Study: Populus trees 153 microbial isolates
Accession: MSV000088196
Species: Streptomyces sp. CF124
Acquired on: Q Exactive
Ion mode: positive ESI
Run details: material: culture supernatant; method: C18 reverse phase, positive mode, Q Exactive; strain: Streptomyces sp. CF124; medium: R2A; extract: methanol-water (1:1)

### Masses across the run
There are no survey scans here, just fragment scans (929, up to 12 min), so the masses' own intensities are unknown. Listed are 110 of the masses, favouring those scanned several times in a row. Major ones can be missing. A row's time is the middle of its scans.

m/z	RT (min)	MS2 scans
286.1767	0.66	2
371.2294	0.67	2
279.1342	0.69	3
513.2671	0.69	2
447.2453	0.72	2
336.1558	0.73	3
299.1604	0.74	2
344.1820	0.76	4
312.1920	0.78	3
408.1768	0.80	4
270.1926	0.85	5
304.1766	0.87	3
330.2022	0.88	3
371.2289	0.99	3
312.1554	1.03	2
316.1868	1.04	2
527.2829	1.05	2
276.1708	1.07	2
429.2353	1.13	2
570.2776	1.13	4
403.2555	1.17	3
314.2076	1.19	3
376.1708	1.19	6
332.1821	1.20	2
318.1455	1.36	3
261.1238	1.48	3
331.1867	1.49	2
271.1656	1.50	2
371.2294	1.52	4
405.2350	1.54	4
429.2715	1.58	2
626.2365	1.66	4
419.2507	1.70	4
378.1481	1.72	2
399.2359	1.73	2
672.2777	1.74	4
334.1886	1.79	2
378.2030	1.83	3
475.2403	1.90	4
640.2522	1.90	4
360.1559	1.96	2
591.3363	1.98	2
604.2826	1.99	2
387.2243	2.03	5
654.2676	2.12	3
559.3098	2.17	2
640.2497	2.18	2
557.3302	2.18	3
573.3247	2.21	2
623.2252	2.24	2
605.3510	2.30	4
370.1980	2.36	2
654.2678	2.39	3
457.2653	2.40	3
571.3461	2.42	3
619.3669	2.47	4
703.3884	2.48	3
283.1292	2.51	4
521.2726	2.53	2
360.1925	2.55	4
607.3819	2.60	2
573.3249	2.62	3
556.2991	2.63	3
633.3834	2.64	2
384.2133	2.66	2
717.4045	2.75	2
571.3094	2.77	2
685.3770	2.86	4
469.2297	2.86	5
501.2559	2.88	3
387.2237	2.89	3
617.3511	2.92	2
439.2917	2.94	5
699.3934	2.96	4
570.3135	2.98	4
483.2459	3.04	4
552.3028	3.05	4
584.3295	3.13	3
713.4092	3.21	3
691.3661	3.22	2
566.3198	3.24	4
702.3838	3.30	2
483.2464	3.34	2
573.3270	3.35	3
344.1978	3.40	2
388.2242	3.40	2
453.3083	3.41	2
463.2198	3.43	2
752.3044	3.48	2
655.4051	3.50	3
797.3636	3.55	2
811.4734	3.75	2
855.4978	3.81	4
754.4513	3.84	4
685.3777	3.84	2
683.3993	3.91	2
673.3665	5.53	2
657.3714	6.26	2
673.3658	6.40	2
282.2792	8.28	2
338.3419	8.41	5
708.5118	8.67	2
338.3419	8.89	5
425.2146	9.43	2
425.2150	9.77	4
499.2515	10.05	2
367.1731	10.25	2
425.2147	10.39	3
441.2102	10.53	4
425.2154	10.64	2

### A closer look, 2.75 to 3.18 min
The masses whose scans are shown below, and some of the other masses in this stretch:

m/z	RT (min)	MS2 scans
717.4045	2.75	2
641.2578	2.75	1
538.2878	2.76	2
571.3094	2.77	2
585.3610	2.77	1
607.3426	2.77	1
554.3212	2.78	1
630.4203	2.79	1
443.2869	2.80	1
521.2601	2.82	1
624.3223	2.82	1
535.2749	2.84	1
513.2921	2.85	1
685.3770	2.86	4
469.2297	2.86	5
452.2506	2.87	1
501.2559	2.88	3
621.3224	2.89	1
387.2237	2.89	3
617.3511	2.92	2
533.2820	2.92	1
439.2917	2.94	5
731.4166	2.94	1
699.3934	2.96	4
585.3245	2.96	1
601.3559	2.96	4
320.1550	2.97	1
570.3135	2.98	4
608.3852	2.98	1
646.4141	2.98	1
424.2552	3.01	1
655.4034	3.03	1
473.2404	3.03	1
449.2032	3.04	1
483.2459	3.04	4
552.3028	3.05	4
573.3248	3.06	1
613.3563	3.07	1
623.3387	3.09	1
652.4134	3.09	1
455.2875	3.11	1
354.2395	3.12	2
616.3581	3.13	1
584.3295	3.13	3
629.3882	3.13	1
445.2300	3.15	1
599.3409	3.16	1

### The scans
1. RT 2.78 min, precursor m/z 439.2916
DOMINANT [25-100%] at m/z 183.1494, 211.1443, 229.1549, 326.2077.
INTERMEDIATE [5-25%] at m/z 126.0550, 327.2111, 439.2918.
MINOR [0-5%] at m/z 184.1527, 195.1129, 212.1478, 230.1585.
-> Ion C22H39N4O5+, likely [M+H]+ of C22H38N4O5; structure open. Estimated probability 1.00. Class: Polypeptides.
Peak assignments: m/z 126.0550 C6H8NO2+; m/z 183.1494 C10H19N2O+; m/z 211.1443 C11H19N2O2+; m/z 229.1549 C11H21N2O3+; m/z 326.2077 C16H28N3O4+ loss of C6H11NO; m/z 439.2918 C22H39N4O5+ (precursor)
Chance of each structure for C22H38N4O5 [M+H]+: CC(C)CC(N)C(=O)N1CCCC1C(=O)N1CCCC1C(=O)NC(CC(C)C)C(=O)O: 0.09; CCC(C)C(N)C(=O)N1CCCC1C(=O)N1CCCC1C(=O)NC(CC(C)C)C(=O)O (in silico): 0.07; CCC(C)C(NC(=O)C1CCCN1C(=O)C1CCCN1C(=O)C(N)CC(C)C)C(=O)O (in silico): 0.04; CCC(C)C(N)C(=O)N1CCCC1C(=O)N1CCCC1C(=O)NC(C(=O)O)C(C)CC (in silico): 0.04; not listed: 0.76

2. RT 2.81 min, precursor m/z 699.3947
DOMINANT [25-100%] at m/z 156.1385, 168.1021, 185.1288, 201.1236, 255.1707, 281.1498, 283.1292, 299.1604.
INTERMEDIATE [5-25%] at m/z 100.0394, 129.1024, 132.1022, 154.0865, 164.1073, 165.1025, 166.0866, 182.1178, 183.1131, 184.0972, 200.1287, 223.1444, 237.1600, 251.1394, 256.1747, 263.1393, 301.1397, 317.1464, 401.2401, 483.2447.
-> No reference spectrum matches. Formula: undetermined. Fragments with one fitting formula: 168.1021 C9H14NO2+, 166.0866 C9H12NO2+, 165.1025 C9H13N2O+, 164.1073 C10H14NO+, 156.1385 C9H18NO+, 154.0865 C8H12NO2+, 132.1022 C6H14NO2+, 129.1024 C6H13N2O+, 100.0394 C4H6NO2+.

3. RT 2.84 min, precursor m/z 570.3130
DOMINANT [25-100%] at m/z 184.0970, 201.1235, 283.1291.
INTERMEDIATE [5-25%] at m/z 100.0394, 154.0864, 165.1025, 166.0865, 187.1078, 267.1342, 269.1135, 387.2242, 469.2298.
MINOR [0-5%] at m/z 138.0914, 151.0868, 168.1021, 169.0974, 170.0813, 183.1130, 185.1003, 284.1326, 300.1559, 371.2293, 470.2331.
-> Best ion formula, uncertain: C26H44N5O9+. Another ion of the same compound would help confirm this. Estimated probability 0.84.
Peak assignments: m/z 100.0394 C4H6NO2+; m/z 151.0868 C8H11N2O+; m/z 154.0864 C8H12NO2+; m/z 165.1025 C9H13N2O+; m/z 166.0865 C9H12NO2+; m/z 169.0974 C8H13N2O2+; m/z 184.0970 C9H14NO3+; m/z 187.1078 C8H15N2O3+; m/z 267.1342 C13H19N2O4+; m/z 269.1135 C12H17N2O5+; m/z 283.1291 C13H19N2O5+; m/z 387.2242 C17H31N4O6+ loss of C9H13NO3; m/z 469.2298 C21H33N4O8+ loss of C5H11NO

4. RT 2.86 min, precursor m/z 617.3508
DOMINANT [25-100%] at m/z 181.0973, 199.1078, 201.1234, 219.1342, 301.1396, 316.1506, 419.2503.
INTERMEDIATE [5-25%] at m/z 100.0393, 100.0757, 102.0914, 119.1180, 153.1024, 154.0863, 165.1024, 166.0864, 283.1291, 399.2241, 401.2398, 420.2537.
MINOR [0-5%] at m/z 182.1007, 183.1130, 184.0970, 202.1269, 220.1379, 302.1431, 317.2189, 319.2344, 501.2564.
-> [M+H]+ of C27H48N6O10; a weak lead is O=C1CCC(=O)N(O)CCCCCNC(=O)CCC(=O)N(O)CCCCCN(O)C(=O)CCC(=O)N(O)CCCCCN1 or something close to it. Estimated probability 0.52.
Peak assignments: m/z 100.0393 C4H6NO2+; m/z 100.0757 C5H10NO+; m/z 102.0914 C5H12NO+; m/z 119.1180 C5H15N2O+; m/z 153.1024 C8H13N2O+; m/z 154.0863 C8H12NO2+; m/z 165.1024 C9H13N2O+; m/z 166.0864 C9H12NO2+; m/z 181.0973 C9H13N2O2+; m/z 199.1078 C9H15N2O3+; m/z 219.1342 C9H19N2O4+; m/z 283.1291 C13H19N2O5+; m/z 301.1396 C13H21N2O6+; m/z 316.1506 C13H22N3O6+; m/z 401.2398 C18H33N4O6+; m/z 419.2503 C18H35N4O7+ loss of C9H14N2O3

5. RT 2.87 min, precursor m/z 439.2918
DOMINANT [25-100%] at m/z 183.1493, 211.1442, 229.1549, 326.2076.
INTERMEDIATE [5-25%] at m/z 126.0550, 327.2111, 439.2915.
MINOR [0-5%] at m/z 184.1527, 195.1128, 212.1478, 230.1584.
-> Ion C22H39N4O5+, likely [M+H]+ of C22H38N4O5; structure open. Estimated probability 1.00. Class: Polypeptides.
Peak assignments: m/z 126.0550 C6H8NO2+; m/z 183.1493 C10H19N2O+; m/z 211.1442 C11H19N2O2+; m/z 229.1549 C11H21N2O3+; m/z 326.2076 C16H28N3O4+ loss of C6H11NO; m/z 439.2915 C22H39N4O5+ (precursor)
Chance of each structure for C22H38N4O5 [M+H]+: CC(C)CC(N)C(=O)N1CCCC1C(=O)N1CCCC1C(=O)NC(CC(C)C)C(=O)O: 0.09; CCC(C)C(N)C(=O)N1CCCC1C(=O)N1CCCC1C(=O)NC(CC(C)C)C(=O)O (in silico): 0.07; CCC(C)C(NC(=O)C1CCCN1C(=O)C1CCCN1C(=O)C(N)CC(C)C)C(=O)O (in silico): 0.04; CCC(C)C(N)C(=O)N1CCCC1C(=O)N1CCCC1C(=O)NC(C(=O)O)C(C)CC (in silico): 0.04; not listed: 0.76

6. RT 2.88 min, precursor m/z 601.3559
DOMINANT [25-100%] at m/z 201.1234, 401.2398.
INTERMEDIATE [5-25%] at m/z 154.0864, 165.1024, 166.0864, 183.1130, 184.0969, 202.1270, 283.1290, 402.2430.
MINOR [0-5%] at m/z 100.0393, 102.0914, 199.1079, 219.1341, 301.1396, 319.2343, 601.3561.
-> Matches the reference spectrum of deferrioxamine E. Formula C27H48N6O9, ion [M+H]+, structure ON1CCCCCNC(=O)CCC(=O)N(O)CCCCCNC(=O)CCC(=O)N(O)CCCCCNC(=O)CCC1=O. Class: Phenylpropanoids and polyketides / Macrolactams.
Peak assignments: m/z 100.0393 C4H6NO2+; m/z 102.0914 C5H12NO+; m/z 154.0864 C8H12NO2+; m/z 165.1024 C9H13N2O+; m/z 166.0864 C9H12NO2+; m/z 183.1130 C9H15N2O2+; m/z 184.0969 C9H14NO3+; m/z 219.1341 C9H19N2O4+; m/z 283.1290 C13H19N2O5+; m/z 301.1396 C13H21N2O6+; m/z 319.2343 C14H31N4O4+; m/z 401.2398 C18H33N4O6+; m/z 601.3561 C27H49N6O9+ (precursor)

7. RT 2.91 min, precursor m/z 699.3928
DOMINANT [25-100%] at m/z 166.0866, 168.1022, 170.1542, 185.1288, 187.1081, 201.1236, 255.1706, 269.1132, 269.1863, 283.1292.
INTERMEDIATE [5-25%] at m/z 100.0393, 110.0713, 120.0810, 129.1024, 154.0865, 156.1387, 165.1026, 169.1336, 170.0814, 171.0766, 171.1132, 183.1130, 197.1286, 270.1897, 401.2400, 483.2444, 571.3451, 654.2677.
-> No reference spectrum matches. Formula candidates: C41H52FN4O5+, score 0.41; C32H55N6O11+, score 0.13. Fragments with one fitting formula: 171.1132 C8H15N2O2+, 171.0766 C7H11N2O3+, 170.1542 C10H20NO+, 170.0814 C8H12NO3+, 169.1336 C9H17N2O+, 168.1022 C9H14NO2+, 166.0866 C9H12NO2+, 165.1026 C9H13N2O+, 156.1387 C9H18NO+, 154.0865 C8H12NO2+, 129.1024 C6H13N2O+, 120.0810 C8H10N+, 110.0713 C5H8N3+, 100.0393 C4H6NO2+.

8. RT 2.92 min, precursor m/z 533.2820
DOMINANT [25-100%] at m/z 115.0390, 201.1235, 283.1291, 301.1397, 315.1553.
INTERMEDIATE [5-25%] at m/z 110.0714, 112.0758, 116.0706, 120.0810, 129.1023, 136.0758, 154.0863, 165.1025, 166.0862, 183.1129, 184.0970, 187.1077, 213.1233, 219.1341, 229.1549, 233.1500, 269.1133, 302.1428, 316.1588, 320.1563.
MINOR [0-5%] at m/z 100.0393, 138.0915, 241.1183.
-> Ion C23H41N4O10+, likely [M+H]+ of C23H40N4O10; structure open. Estimated probability 0.96. Class: Fatty Acyls.
Peak assignments: m/z 100.0393 C4H6NO2+; m/z 110.0714 C5H8N3+; m/z 112.0758 C6H10NO+; m/z 115.0390 C5H7O3+; m/z 116.0706 C5H10NO2+; m/z 120.0810 C8H10N+; m/z 129.1023 C6H13N2O+; m/z 136.0758 C8H10NO+; m/z 138.0915 C8H12NO+; m/z 154.0863 C8H12NO2+; m/z 165.1025 C9H13N2O+; m/z 166.0862 C9H12NO2+; m/z 183.1129 C9H15N2O2+; m/z 184.0970 C9H14NO3+; m/z 187.1077 C8H15N2O3+; m/z 213.1233 C10H17N2O3+; m/z 219.1341 C9H19N2O4+; m/z 229.1549 C11H21N2O3+; m/z 233.1500 C10H21N2O4+; m/z 241.1183 C11H17N2O4+; m/z 269.1133 C12H17N2O5+; m/z 283.1291 C13H19N2O5+; m/z 301.1397 C13H21N2O6+; m/z 315.1553 C14H23N2O6+
Chance of each structure for C23H40N4O10 [M+H]+: COC(=O)CCC(=O)N(O)CCCCCNC(=O)CCC(=O)N(O)CCCCCNC(=O)CCC(=O)O (in silico): 0.15; O=C(O)CCCC(=O)N(O)CCCCCNC(=O)CCC(=O)N(O)CCCCCNC(=O)CCC(=O)O (in silico): 0.03; COC(=O)CCC(=O)NCCCCCN(O)C(=O)CCC(=O)NCCCCCN(O)C(=O)CCC(=O)O (in silico): 0.03; not listed: 0.79

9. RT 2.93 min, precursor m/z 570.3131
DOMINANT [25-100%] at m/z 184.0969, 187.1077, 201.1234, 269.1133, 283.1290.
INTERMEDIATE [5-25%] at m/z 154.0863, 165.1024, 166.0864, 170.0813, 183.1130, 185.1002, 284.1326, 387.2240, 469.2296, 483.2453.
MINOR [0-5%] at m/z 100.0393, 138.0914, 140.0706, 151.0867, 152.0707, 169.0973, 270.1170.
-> Best ion formula, uncertain: C26H44N5O9+. Another ion of the same compound would help confirm this. Estimated probability 0.76.
Peak assignments: m/z 100.0393 C4H6NO2+; m/z 151.0867 C8H11N2O+; m/z 154.0863 C8H12NO2+; m/z 165.1024 C9H13N2O+; m/z 166.0864 C9H12NO2+; m/z 169.0973 C8H13N2O2+; m/z 170.0813 C8H12NO3+; m/z 183.1130 C9H15N2O2+; m/z 184.0969 C9H14NO3+; m/z 187.1077 C8H15N2O3+; m/z 269.1133 C12H17N2O5+; m/z 283.1290 C13H19N2O5+; m/z 387.2240 C17H31N4O6+ loss of C9H13NO3; m/z 469.2296 C21H33N4O8+ loss of C5H11NO; m/z 483.2453 C22H35N4O8+ loss of C4H9NO

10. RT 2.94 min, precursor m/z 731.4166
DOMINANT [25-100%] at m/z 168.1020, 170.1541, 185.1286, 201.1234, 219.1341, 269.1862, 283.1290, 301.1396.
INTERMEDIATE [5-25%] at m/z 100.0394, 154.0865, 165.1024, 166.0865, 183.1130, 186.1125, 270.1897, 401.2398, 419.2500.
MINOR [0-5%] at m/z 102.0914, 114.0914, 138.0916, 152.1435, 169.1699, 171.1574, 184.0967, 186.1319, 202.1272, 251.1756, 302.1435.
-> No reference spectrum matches. Formula: undetermined. Fragments with one fitting formula: 170.1541 C10H20NO+, 168.1020 C9H14NO2+, 166.0865 C9H12NO2+, 165.1024 C9H13N2O+, 154.0865 C8H12NO2+, 100.0394 C4H6NO2+.

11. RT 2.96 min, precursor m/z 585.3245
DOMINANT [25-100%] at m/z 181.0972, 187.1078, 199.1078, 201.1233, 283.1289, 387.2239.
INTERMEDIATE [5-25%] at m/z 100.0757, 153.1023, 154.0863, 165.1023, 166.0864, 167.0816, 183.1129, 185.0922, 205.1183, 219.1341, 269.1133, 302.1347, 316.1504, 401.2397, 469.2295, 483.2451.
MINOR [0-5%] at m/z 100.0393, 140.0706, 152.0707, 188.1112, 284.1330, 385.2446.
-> Ion C26H45N6O9+, likely [M+H]+ of C26H44N6O9; structure open. Estimated probability 0.96. Class: Macrolactams.
Peak assignments: m/z 100.0393 C4H6NO2+; m/z 100.0757 C5H10NO+; m/z 140.0706 C7H10NO2+; m/z 152.0707 C8H10NO2+; m/z 153.1023 C8H13N2O+; m/z 154.0863 C8H12NO2+; m/z 165.1023 C9H13N2O+; m/z 166.0864 C9H12NO2+; m/z 167.0816 C8H11N2O2+; m/z 181.0972 C9H13N2O2+; m/z 183.1129 C9H15N2O2+; m/z 185.0922 C8H13N2O3+; m/z 187.1078 C8H15N2O3+; m/z 199.1078 C9H15N2O3+; m/z 205.1183 C8H17N2O4+; m/z 219.1341 C9H19N2O4+; m/z 269.1133 C12H17N2O5+; m/z 283.1289 C13H19N2O5+; m/z 302.1347 C12H20N3O6+; m/z 316.1504 C13H22N3O6+; m/z 387.2239 C17H31N4O6+ loss of C9H14N2O3; m/z 401.2397 C18H33N4O6+ loss of C8H12N2O3; m/z 469.2295 C21H33N4O8+ loss of C5H12N2O; m/z 483.2451 C22H35N4O8+ loss of C4H10N2O
Chance of each structure for C26H44N6O9 [M+H]+: O=C1CCC(=O)N(O)C=CCCCNC(=O)CCC(=O)N(O)CCCCCNC(=O)CCC(=O)N(O)CCCCN1 (in silico): 0.14; not listed: 0.86

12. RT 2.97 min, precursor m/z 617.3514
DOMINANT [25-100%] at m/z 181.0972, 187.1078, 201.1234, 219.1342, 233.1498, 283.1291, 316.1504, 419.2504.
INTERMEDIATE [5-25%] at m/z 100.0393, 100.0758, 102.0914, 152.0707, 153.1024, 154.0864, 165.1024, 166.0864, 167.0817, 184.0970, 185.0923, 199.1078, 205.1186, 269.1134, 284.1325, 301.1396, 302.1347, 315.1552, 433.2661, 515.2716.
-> [M+H]+ of C27H48N6O10; a weak lead is O=C1CCC(=O)N(O)CCCCCNC(=O)CCC(=O)N(O)CCCCCN(O)C(=O)CCC(=O)N(O)CCCCCN1 or something close to it. Estimated probability 0.51.
Peak assignments: m/z 100.0393 C4H6NO2+; m/z 100.0758 C5H10NO+; m/z 102.0914 C5H12NO+; m/z 152.0707 C8H10NO2+; m/z 153.1024 C8H13N2O+; m/z 154.0864 C8H12NO2+; m/z 165.1024 C9H13N2O+; m/z 166.0864 C9H12NO2+; m/z 167.0817 C8H11N2O2+; m/z 181.0972 C9H13N2O2+; m/z 184.0970 C9H14NO3+; m/z 185.0923 C8H13N2O3+; m/z 187.1078 C8H15N2O3+; m/z 199.1078 C9H15N2O3+; m/z 205.1186 C8H17N2O4+; m/z 219.1342 C9H19N2O4+; m/z 233.1498 C10H21N2O4+; m/z 269.1134 C12H17N2O5+; m/z 283.1291 C13H19N2O5+; m/z 301.1396 C13H21N2O6+; m/z 302.1347 C12H20N3O6+; m/z 315.1552 C14H23N2O6+; m/z 316.1504 C13H22N3O6+; m/z 419.2504 C18H35N4O7+ loss of C9H14N2O3; m/z 433.2661 C19H37N4O7+ loss of C8H12N2O3; m/z 515.2716 C23H39N4O9+ loss of C4H10N2O

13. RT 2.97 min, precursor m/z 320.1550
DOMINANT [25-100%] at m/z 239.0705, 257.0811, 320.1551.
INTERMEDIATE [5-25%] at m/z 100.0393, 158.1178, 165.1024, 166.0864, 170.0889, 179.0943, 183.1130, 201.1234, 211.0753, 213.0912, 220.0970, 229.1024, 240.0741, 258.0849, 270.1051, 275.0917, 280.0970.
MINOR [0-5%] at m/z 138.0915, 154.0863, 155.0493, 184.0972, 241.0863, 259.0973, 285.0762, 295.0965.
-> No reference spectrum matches. Formula: undetermined. Fragments with one fitting formula: 165.1024 C9H13N2O+, 100.0393 C4H6NO2+.

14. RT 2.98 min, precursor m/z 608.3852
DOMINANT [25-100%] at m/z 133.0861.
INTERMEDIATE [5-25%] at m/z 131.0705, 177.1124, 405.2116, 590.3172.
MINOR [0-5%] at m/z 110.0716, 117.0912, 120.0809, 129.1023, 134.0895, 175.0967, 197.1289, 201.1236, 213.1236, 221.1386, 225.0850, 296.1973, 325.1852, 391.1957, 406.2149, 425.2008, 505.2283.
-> [M+NH4]+ of C26H54O14, probably HO-PEG13-OH, OCCOCCOCCOCCOCCOCCOCCOCCOCCOCCOCCOCCOCCO. Estimated probability 0.88. Class: Organooxygen compounds.
Peak assignments: m/z 131.0705 C6H11O3+; m/z 133.0861 C6H13O3+; m/z 175.0967 C8H15O4+; m/z 177.1124 C8H17O4+; m/z 221.1386 C10H21O5+
Chance of each structure for C26H54O14 [M+NH4]+: HO-PEG13-OH, OCCOCCOCCOCCOCCOCCOCCOCCOCCOCCOCCOCCOCCO: 0.88; not listed: 0.12

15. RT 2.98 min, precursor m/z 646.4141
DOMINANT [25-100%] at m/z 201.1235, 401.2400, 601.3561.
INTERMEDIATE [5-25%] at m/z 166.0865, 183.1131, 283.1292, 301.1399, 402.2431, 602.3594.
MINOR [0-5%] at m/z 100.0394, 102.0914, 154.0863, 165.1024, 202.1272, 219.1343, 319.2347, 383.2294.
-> Ion C29H56N7O9+, likely [M+H]+ of C29H55N7O9; structure open. Estimated probability 0.72.
Peak assignments: m/z 100.0394 C4H6NO2+; m/z 154.0863 C8H12NO2+; m/z 165.1024 C9H13N2O+; m/z 166.0865 C9H12NO2+; m/z 183.1131 C9H15N2O2+; m/z 283.1292 C13H19N2O5+; m/z 301.1399 C13H21N2O6+; m/z 401.2400 C18H33N4O6+; m/z 601.3561 C27H49N6O9+ loss of C2H7N

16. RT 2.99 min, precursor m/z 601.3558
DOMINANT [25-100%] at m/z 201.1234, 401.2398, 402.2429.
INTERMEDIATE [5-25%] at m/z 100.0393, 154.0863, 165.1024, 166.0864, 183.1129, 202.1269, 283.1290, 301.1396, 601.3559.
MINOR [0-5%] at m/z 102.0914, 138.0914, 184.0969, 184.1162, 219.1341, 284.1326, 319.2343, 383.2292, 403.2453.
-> deferrioxamine E, C27H48N6O9, [M+H]+, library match (level 2). SMILES O=C1CCC(=O)N(O)CCCCCNC(=O)CCC(=O)N(O)CCCCCNC(=O)CCC(=O)N(O)CCCCCN1. Class: Phenylpropanoids and polyketides > Macrolactams.
Peak assignments: m/z 100.0393 C4H6NO2+; m/z 102.0914 C5H12NO+; m/z 138.0914 C8H12NO+; m/z 154.0863 C8H12NO2+; m/z 165.1024 C9H13N2O+; m/z 166.0864 C9H12NO2+; m/z 183.1129 C9H15N2O2+; m/z 219.1341 C9H19N2O4+; m/z 283.1290 C13H19N2O5+; m/z 301.1396 C13H21N2O6+; m/z 319.2343 C14H31N4O4+; m/z 383.2292 C18H31N4O5+; m/z 401.2398 C18H33N4O6+; m/z 601.3559 C27H49N6O9+ (precursor)

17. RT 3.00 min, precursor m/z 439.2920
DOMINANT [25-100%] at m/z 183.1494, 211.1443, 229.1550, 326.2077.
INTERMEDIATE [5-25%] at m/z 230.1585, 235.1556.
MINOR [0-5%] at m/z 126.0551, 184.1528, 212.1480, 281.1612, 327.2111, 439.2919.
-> Ion C22H39N4O5+, likely [M+H]+ of C22H38N4O5; structure open. Estimated probability 0.99. Class: Polypeptides.
Peak assignments: m/z 183.1494 C10H19N2O+; m/z 211.1443 C11H19N2O2+; m/z 229.1550 C11H21N2O3+; m/z 235.1556 C12H19N4O+; m/z 326.2077 C16H28N3O4+ loss of C6H11NO; m/z 439.2919 C22H39N4O5+ (precursor)
Chance of each structure for C22H38N4O5 [M+H]+: CC(C)CC(N)C(=O)N1CCCC1C(=O)N1CCCC1C(=O)NC(CC(C)C)C(=O)O: 0.09; CCC(C)C(N)C(=O)N1CCCC1C(=O)N1CCCC1C(=O)NC(CC(C)C)C(=O)O (in silico): 0.07; CCC(C)C(NC(=O)C1CCCN1C(=O)C1CCCN1C(=O)C(N)CC(C)C)C(=O)O (in silico): 0.04; CCC(C)C(N)C(=O)N1CCCC1C(=O)N1CCCC1C(=O)NC(C(=O)O)C(C)CC (in silico): 0.04; not listed: 0.76

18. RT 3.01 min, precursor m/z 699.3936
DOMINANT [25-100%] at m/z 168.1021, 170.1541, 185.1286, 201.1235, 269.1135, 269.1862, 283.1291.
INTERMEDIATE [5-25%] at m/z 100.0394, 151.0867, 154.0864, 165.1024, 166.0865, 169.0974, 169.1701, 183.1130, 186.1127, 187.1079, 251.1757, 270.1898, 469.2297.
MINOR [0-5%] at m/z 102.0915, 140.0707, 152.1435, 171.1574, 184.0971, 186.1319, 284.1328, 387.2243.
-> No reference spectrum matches. Formula: undetermined. Fragments with one fitting formula: 170.1541 C10H20NO+, 169.1701 C10H21N2+, 169.0974 C8H13N2O2+, 168.1021 C9H14NO2+, 166.0865 C9H12NO2+, 165.1024 C9H13N2O+, 154.0864 C8H12NO2+, 151.0867 C8H11N2O+, 100.0394 C4H6NO2+.

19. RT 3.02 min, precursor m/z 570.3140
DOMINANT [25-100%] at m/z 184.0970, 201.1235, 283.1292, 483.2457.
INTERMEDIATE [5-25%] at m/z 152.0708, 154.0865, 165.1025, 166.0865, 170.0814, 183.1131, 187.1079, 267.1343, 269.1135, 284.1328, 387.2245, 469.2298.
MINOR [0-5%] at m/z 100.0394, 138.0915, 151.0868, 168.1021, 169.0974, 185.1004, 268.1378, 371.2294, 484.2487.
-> The ion is C26H44N5O9+. Another ion of the same compound would help confirm this. Estimated probability 0.94.
Peak assignments: m/z 100.0394 C4H6NO2+; m/z 152.0708 C8H10NO2+; m/z 154.0865 C8H12NO2+; m/z 165.1025 C9H13N2O+; m/z 166.0865 C9H12NO2+; m/z 170.0814 C8H12NO3+; m/z 183.1131 C9H15N2O2+; m/z 184.0970 C9H14NO3+; m/z 187.1079 C8H15N2O3+; m/z 267.1343 C13H19N2O4+; m/z 269.1135 C12H17N2O5+; m/z 283.1292 C13H19N2O5+; m/z 387.2245 C17H31N4O6+ loss of C9H13NO3; m/z 469.2298 C21H33N4O8+ loss of C5H11NO; m/z 483.2457 C22H35N4O8+ loss of C4H9NO

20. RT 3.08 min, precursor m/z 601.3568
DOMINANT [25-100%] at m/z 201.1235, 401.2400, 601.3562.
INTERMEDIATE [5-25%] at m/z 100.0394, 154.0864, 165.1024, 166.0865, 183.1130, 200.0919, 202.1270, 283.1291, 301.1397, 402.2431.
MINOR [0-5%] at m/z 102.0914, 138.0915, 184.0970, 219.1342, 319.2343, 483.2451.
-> Neutral formula C27H48N6O9 ([M+H]+); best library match deferrioxamine E, SMILES ON1CCCCCNC(=O)CCC(=O)N(O)CCCCCNC(=O)CCC(=O)N(O)CCCCCNC(=O)CCC1=O. (Phenylpropanoids and polyketides / Macrolactams).
Peak assignments: m/z 100.0394 C4H6NO2+; m/z 102.0914 C5H12NO+; m/z 138.0915 C8H12NO+; m/z 154.0864 C8H12NO2+; m/z 165.1024 C9H13N2O+; m/z 166.0865 C9H12NO2+; m/z 183.1130 C9H15N2O2+; m/z 219.1342 C9H19N2O4+; m/z 283.1291 C13H19N2O5+; m/z 301.1397 C13H21N2O6+; m/z 319.2343 C14H31N4O4+; m/z 401.2400 C18H33N4O6+; m/z 483.2451 C22H35N4O8+ loss of C5H14N2O; m/z 601.3562 C27H49N6O9+ (precursor)

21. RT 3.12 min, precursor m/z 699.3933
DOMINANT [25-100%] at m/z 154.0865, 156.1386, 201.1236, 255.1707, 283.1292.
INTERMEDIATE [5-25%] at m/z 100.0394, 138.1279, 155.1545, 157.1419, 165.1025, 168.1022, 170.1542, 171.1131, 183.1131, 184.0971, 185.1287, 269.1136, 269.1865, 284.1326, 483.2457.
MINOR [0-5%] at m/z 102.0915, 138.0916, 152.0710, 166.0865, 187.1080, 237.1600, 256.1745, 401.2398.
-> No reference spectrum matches. Formula candidates: C41H52FN4O5+, score 0.35. Fragments with one fitting formula: 171.1131 C8H15N2O2+, 170.1542 C10H20NO+, 168.1022 C9H14NO2+, 165.1025 C9H13N2O+, 156.1386 C9H18NO+, 155.1545 C9H19N2+, 154.0865 C8H12NO2+, 138.1279 C9H16N+, 100.0394 C4H6NO2+.

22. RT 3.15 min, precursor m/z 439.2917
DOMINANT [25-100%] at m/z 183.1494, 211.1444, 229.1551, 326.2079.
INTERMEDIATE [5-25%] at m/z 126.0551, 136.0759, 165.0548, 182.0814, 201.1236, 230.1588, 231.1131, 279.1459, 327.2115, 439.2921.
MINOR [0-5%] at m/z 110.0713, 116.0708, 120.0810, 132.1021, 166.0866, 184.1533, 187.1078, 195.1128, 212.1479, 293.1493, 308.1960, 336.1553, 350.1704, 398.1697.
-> Ion C22H39N4O5+, likely [M+H]+ of C22H38N4O5; structure open. Estimated probability 0.97. Class: Polypeptides.
Peak assignments: m/z 116.0708 C5H10NO2+; m/z 120.0810 C8H10N+; m/z 126.0551 C6H8NO2+; m/z 136.0759 C8H10NO+; m/z 165.0548 C9H9O3+; m/z 182.0814 C9H12NO3+; m/z 183.1494 C10H19N2O+; m/z 211.1444 C11H19N2O2+; m/z 229.1551 C11H21N2O3+; m/z 231.1131 C13H15N2O2+; m/z 279.1459 C13H19N4O3+ loss of C9H20O2; m/z 326.2079 C16H28N3O4+ loss of C6H11NO; m/z 439.2921 C22H39N4O5+ (precursor)
Chance of each structure for C22H38N4O5 [M+H]+: CC(C)CC(N)C(=O)N1CCCC1C(=O)N1CCCC1C(=O)NC(CC(C)C)C(=O)O: 0.09; CCC(C)C(N)C(=O)N1CCCC1C(=O)N1CCCC1C(=O)NC(CC(C)C)C(=O)O (in silico): 0.07; CCC(C)C(NC(=O)C1CCCN1C(=O)C1CCCN1C(=O)C(N)CC(C)C)C(=O)O (in silico): 0.04; CCC(C)C(N)C(=O)N1CCCC1C(=O)N1CCCC1C(=O)NC(C(=O)O)C(C)CC (in silico): 0.04; not listed: 0.76

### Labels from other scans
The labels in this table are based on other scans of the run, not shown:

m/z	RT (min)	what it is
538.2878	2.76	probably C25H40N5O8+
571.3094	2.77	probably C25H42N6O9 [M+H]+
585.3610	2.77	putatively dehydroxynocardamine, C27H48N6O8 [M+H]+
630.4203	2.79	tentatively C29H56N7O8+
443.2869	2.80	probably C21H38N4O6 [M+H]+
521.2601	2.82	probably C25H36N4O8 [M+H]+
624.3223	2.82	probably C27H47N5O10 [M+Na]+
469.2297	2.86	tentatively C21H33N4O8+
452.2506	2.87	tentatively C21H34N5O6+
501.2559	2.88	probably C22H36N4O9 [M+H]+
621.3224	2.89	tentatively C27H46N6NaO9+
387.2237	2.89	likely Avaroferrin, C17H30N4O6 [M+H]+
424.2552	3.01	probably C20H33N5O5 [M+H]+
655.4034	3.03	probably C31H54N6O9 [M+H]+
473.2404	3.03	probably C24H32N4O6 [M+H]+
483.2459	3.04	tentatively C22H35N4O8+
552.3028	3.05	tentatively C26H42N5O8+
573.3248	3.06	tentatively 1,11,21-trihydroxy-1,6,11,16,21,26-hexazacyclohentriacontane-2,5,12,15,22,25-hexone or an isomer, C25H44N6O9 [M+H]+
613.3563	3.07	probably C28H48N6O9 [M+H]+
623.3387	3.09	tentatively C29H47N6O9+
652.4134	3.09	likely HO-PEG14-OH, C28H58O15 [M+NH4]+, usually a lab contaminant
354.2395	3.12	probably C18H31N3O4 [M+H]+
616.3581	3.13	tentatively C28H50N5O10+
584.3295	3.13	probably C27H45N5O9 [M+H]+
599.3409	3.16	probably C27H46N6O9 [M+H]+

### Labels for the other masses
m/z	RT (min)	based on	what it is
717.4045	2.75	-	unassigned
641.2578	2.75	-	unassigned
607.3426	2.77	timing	probably [M+Na]+ of the molecule that gives 585.3610 (putatively dehydroxynocardamine)
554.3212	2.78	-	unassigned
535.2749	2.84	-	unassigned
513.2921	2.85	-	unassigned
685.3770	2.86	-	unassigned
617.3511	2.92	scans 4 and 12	tentatively O=C1CCC(=O)N(O)CCCCCNC(=O)CCC(=O)N(O)CCCCCN(O)C(=O)CCC(=O)N(O)CCCCCN1 or an isomer, C27H48N6O10 [M+H]+
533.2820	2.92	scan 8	probably C23H40N4O10 [M+H]+
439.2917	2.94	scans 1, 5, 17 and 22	probably C22H38N4O5 [M+H]+
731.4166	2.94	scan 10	unassigned
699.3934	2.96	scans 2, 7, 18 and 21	unassigned
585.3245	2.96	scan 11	probably C26H44N6O9 [M+H]+
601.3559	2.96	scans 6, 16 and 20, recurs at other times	putatively deferrioxamine E, C27H48N6O9 [M+H]+ (perhaps background, or a peak's tail)
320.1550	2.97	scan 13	unassigned
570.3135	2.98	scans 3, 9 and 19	tentatively C26H44N5O9+
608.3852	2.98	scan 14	likely HO-PEG13-OH, C26H54O14 [M+NH4]+, usually a lab contaminant
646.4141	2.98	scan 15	probably C29H55N7O9 [M+H]+
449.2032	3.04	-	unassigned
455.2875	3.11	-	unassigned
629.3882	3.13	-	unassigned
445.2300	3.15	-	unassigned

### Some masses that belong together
- At 2.77 min, 2 masses probably come from one molecule, putatively dehydroxynocardamine (C27H48N6O8): 585.3610 [M+H]+ and 607.3426 [M+Na]+.